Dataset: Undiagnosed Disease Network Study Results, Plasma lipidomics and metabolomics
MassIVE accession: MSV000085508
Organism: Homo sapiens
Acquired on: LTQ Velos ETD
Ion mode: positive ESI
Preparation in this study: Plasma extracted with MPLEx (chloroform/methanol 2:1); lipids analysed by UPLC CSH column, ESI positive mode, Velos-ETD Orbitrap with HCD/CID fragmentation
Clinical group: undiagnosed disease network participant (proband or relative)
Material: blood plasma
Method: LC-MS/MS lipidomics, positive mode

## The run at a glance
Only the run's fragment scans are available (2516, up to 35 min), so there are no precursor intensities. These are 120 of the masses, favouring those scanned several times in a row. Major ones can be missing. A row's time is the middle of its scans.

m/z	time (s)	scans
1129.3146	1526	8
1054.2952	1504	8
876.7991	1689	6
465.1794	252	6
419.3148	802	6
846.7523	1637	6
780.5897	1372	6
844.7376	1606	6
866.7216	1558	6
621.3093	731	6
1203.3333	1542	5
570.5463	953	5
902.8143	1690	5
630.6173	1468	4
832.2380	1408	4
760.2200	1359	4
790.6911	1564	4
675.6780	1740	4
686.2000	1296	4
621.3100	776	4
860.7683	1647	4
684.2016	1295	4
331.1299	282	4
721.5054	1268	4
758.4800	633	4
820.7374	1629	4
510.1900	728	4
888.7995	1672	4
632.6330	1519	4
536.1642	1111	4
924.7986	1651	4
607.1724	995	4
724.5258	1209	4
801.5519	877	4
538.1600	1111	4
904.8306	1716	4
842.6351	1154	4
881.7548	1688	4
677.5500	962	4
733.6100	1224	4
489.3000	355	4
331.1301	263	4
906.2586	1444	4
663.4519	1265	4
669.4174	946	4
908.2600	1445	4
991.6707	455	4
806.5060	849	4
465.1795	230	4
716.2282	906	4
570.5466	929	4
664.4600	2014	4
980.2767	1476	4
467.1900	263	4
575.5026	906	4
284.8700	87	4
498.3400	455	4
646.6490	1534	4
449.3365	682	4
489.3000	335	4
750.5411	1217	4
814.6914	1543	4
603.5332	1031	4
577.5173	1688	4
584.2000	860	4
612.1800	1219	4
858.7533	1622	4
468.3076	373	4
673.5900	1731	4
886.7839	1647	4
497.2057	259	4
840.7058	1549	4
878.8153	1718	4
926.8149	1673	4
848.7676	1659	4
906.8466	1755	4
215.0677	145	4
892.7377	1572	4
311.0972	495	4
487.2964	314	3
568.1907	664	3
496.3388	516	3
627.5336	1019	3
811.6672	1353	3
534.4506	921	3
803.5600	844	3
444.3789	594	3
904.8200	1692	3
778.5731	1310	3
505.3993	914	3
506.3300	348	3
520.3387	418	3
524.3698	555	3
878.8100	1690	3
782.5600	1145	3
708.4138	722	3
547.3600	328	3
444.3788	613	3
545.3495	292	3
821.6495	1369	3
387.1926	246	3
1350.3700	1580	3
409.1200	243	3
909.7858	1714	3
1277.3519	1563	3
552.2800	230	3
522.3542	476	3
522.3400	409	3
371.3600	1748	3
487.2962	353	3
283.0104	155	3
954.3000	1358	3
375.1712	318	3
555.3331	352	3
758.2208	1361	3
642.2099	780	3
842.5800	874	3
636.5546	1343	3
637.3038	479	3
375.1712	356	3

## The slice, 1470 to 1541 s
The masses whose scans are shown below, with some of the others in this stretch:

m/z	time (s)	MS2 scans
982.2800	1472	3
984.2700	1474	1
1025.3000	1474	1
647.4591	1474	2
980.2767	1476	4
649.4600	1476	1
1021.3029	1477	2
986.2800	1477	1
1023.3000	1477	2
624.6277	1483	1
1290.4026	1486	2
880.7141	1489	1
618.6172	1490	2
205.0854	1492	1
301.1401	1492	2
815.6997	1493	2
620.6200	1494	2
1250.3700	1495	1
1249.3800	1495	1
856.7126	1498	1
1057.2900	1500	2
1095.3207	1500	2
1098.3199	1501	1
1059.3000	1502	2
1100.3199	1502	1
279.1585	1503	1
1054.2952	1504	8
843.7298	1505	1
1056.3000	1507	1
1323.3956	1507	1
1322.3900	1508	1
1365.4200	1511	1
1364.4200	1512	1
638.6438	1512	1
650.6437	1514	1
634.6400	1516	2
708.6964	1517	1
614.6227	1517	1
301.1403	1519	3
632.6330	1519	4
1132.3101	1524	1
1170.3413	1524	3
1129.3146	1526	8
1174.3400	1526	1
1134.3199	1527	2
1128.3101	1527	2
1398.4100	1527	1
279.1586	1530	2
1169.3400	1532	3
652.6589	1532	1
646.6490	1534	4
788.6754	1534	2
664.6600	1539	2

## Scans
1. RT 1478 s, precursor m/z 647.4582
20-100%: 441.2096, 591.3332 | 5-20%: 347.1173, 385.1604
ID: Ion formula probably C42H64O3P+. This scan alone may not settle the call. Much of the strong signal is not assigned to this ion.

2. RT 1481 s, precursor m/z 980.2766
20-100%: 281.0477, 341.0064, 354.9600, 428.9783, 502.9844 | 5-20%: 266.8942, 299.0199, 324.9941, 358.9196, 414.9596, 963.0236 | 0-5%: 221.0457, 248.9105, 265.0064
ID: Reads as siloxane background ion. This scan alone may not settle the call. Confidence 0.93.

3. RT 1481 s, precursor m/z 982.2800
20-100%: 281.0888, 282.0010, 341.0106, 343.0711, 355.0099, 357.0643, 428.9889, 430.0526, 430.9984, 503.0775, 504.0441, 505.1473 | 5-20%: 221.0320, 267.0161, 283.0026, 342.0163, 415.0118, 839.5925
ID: Ion formula probably C43H52NO25+. This scan alone may not settle the call. Confidence 0.75.
Peak assignments:
221.0320 C10H7NO5+•
281.0888 C13H15NO6+•
282.0010 C11H6O9+•
357.0643 C21H11NO5+•
430.0526 C20H14O11+•
505.1473 C28H25O9+

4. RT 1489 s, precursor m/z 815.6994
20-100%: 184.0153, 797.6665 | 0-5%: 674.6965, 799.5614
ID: Ion formula probably C47H96N2O6P+. Confidence 0.72.
Peak assignments:
184.0153 C7H7NO3P+

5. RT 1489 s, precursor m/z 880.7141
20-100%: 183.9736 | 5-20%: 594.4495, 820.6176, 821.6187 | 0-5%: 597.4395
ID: Ion formula probably C52H99NO7P+. This scan alone may not settle the call. Much of the strong signal is not assigned to this ion.

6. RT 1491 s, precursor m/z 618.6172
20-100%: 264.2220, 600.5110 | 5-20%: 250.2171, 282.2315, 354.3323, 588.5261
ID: Ion formula C41H80NO2+; adduct and structure open. This scan alone may not settle the call. Much of the strong signal is not assigned to this ion.

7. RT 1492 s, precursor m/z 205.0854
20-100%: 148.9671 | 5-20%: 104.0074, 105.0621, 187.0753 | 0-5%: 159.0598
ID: Ion formula C12H13O3+; adduct and structure open. This scan alone may not settle the call. Much of the strong signal is not assigned to this ion.

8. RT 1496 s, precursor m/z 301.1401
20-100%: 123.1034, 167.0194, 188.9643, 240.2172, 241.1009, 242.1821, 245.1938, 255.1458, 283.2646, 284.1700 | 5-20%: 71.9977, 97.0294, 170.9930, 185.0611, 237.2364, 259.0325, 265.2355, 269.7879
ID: Ion formula C16H22NaO4+; adduct and structure open. Another ion of the same compound would help confirm this.

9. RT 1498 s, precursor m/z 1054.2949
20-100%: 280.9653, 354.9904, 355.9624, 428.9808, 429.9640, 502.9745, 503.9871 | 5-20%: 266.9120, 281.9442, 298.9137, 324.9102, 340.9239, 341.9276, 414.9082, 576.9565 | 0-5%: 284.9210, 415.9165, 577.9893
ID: Reads as siloxane background ion. This scan alone may not settle the call. Confidence 0.93.

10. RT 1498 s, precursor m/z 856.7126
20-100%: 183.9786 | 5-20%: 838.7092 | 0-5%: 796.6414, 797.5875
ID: Probably PC O-42:2, C50H98NO7P, as [M+H]+. This scan alone may not settle the call. Confidence 0.71.

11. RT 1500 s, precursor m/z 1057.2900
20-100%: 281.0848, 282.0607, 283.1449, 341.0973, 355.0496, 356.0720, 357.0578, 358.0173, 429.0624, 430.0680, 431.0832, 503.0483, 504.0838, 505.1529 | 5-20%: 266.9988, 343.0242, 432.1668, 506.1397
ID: Reads as siloxane background ion. This scan alone may not settle the call. Confidence 0.93.

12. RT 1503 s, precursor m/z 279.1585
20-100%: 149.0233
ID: Ion C16H23O4+, likely [M+H]+ of C16H22O4; structure open. Confidence 0.77. Likely class: Benzene and substituted derivatives.
Peak assignments:
149.0233 C8H5O3+
Structure candidates for C16H22O4 [M+H]+, most likely first:
Dibutyl phthalate, CCCCOC(=O)c1ccccc1C(=O)OCCCC (0.27)
Diisobutyl phthalate, CC(C)COC(=O)c1ccccc1C(=O)OCC(C)C (0.07)
Octyl hydrogen phthalate, CCCCCCCCOC(=O)c1ccccc1C(=O)O (0.07)
something else (0.59)

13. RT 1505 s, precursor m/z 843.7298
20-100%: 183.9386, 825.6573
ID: Ion formula probably C49H100N2O6P+. This scan alone may not settle the call. Much of the strong signal is not assigned to this ion.

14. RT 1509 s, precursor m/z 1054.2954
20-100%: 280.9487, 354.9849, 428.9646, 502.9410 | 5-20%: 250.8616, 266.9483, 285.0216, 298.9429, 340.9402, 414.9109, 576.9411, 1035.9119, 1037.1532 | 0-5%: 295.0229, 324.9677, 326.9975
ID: Reads as siloxane background ion. This scan alone may not settle the call. Confidence 0.93.

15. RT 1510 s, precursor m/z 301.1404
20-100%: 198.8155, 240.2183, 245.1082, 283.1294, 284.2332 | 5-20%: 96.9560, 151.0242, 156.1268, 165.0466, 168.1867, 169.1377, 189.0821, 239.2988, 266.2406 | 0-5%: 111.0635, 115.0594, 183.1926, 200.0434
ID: Ion formula C16H22NaO4+; adduct and structure open. Another ion of the same compound would help confirm this.

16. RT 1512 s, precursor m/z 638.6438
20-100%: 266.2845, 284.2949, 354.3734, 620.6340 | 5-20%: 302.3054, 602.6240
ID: Probably Cer 41:0;O2, C41H83NO3, as [M+H]+. Confidence 0.82.
Peak assignments:
266.2845 C18H36N+
284.2949 C18H38NO+
302.3054 C18H40NO2+
354.3734 C23H48NO+
602.6240 C41H80NO+ (loss of 2 H2O)
620.6340 C41H82NO2+ (loss of H2O)

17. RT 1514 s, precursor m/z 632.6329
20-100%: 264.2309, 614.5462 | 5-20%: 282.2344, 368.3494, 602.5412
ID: Ion formula C42H82NO2+; adduct and structure open. This scan alone may not settle the call. Much of the strong signal is not assigned to this ion.

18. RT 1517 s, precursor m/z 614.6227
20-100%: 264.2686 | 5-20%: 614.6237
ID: Probably Cer 42:1;O2, C42H83NO3, as [M+H-2H2O]+. Confidence 0.88.
Peak assignments:
264.2686 C18H34N+
614.6237 precursor

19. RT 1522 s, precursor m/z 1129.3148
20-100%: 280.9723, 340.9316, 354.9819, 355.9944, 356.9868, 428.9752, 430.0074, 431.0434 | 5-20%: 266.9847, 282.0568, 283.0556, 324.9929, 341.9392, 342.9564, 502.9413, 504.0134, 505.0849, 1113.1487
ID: Reads as siloxane background ion. This scan alone may not settle the call. Confidence 0.93.

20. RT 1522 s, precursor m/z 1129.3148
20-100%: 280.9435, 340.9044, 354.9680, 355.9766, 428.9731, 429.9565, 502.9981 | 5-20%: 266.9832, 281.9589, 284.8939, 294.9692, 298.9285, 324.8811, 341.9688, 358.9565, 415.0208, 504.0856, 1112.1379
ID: Reads as siloxane background ion. This scan alone may not settle the call. Confidence 0.93.

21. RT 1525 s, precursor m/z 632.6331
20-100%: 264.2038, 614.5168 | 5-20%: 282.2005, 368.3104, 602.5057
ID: Reads as inorganic or metal-containing ion. This scan alone may not settle the call. Confidence 0.78.

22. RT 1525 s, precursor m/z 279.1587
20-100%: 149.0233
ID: Ion C16H23O4+, likely [M+H]+ of C16H22O4; structure open. Confidence 0.90. Likely class: Benzene and substituted derivatives. This scan alone may not settle the call.
Peak assignments:
149.0233 C8H5O3+

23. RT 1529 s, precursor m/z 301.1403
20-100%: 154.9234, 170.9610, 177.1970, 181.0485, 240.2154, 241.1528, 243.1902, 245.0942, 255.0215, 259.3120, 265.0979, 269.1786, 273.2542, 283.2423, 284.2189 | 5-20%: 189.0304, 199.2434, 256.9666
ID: Ion formula probably C16H22NaO4+.

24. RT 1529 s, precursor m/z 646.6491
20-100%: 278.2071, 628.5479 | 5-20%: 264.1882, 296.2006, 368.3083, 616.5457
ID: Ion formula C43H84NO2+; adduct and structure open. This scan alone may not settle the call. Much of the strong signal is not assigned to this ion.

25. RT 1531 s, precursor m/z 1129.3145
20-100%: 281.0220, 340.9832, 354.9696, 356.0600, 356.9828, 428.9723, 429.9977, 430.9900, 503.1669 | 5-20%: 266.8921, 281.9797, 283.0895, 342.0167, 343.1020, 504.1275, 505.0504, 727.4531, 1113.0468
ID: Reads as siloxane background ion. This scan alone may not settle the call. Confidence 0.93.

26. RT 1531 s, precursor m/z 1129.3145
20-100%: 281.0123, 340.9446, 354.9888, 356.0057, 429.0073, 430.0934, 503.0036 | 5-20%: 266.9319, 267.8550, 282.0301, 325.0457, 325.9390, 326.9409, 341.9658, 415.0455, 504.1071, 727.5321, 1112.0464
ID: Reads as siloxane background ion. This scan alone may not settle the call. Confidence 0.93.

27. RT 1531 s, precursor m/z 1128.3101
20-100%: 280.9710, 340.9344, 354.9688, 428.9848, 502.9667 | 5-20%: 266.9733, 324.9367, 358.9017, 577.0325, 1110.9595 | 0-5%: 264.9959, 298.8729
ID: Reads as siloxane background ion. This scan alone may not settle the call. Confidence 0.93.

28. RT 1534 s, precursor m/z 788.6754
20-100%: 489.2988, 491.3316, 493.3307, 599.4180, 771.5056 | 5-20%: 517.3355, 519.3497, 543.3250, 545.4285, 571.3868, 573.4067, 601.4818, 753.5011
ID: Ion formula probably C49H90NO6+. Much of the strong signal is not assigned to this ion.

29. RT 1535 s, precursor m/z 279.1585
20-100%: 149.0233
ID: Ion C16H23O4+, likely [M+H]+ of C16H22O4; structure open. Confidence 0.89. Likely class: Benzene and substituted derivatives.
Peak assignments:
149.0233 C8H5O3+
Structure candidates for C16H22O4 [M+H]+, most likely first:
Diisobutyl phthalate, CC(C)COC(=O)c1ccccc1C(=O)OCC(C)C (0.29)
Dibutyl phthalate, CCCCOC(=O)c1ccccc1C(=O)OCCCC (0.07)
Octyl hydrogen phthalate, CCCCCCCCOC(=O)c1ccccc1C(=O)O (0.06)
something else (0.58)

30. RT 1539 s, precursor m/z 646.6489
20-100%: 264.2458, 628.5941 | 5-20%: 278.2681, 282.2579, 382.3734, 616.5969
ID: Reads as inorganic or metal-containing ion. Confidence 0.80.

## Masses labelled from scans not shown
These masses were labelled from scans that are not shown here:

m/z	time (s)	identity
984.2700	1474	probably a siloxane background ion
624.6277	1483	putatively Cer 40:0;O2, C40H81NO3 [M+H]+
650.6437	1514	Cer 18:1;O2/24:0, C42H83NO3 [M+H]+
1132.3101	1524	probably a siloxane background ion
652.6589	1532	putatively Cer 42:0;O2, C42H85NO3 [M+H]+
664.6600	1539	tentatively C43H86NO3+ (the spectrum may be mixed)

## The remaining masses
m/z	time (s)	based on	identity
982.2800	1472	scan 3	tentatively C43H52NO25+
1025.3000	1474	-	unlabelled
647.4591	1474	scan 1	tentatively C42H64O3P+ (the spectrum may be mixed)
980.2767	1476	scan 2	probably a siloxane background ion
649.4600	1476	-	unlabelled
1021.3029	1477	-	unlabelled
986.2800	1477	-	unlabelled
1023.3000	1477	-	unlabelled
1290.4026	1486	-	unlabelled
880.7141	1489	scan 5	tentatively C52H99NO7P+ (the spectrum may be mixed)
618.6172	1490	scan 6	probably C41H80NO2+ (the spectrum may be mixed)
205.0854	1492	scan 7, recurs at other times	probably C12H13O3+ (the spectrum may be mixed) (perhaps background, or a peak's tail)
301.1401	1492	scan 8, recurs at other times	probably C16H22NaO4+ (perhaps background, or a peak's tail)
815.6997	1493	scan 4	tentatively C47H96N2O6P+
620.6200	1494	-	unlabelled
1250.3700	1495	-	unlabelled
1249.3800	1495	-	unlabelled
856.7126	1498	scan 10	likely PC O-42:2, C50H98NO7P [M+H]+
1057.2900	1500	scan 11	probably a siloxane background ion
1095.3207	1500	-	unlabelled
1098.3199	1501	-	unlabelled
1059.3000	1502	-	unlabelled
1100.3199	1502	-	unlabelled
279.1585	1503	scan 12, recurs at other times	probably C16H22O4 [M+H]+ (perhaps background, or a peak's tail)
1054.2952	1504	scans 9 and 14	probably a siloxane background ion
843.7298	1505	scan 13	tentatively C49H100N2O6P+ (the spectrum may be mixed)
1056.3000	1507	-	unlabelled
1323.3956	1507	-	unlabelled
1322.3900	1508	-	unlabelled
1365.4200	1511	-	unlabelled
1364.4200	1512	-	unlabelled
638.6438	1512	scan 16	likely Cer 41:0;O2, C41H83NO3 [M+H]+
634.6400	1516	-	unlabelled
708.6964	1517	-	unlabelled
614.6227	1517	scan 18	likely Cer 42:1;O2, C42H83NO3 [M+H-2H2O]+
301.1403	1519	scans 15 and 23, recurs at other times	probably C16H22NaO4+ (perhaps background, or a peak's tail)
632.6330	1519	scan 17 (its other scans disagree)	probably C42H82NO2+ (the spectrum may be mixed)
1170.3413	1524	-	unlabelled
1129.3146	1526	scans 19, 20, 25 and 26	probably a siloxane background ion
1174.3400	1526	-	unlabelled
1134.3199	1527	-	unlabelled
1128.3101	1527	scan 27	probably a siloxane background ion
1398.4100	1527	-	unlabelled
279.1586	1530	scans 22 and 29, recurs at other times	probably C16H22O4 [M+H]+ (perhaps background, or a peak's tail)
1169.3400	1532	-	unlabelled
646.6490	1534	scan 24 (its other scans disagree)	probably C43H84NO2+ (the spectrum may be mixed)
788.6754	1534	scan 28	tentatively C49H90NO6+ (the spectrum may be mixed)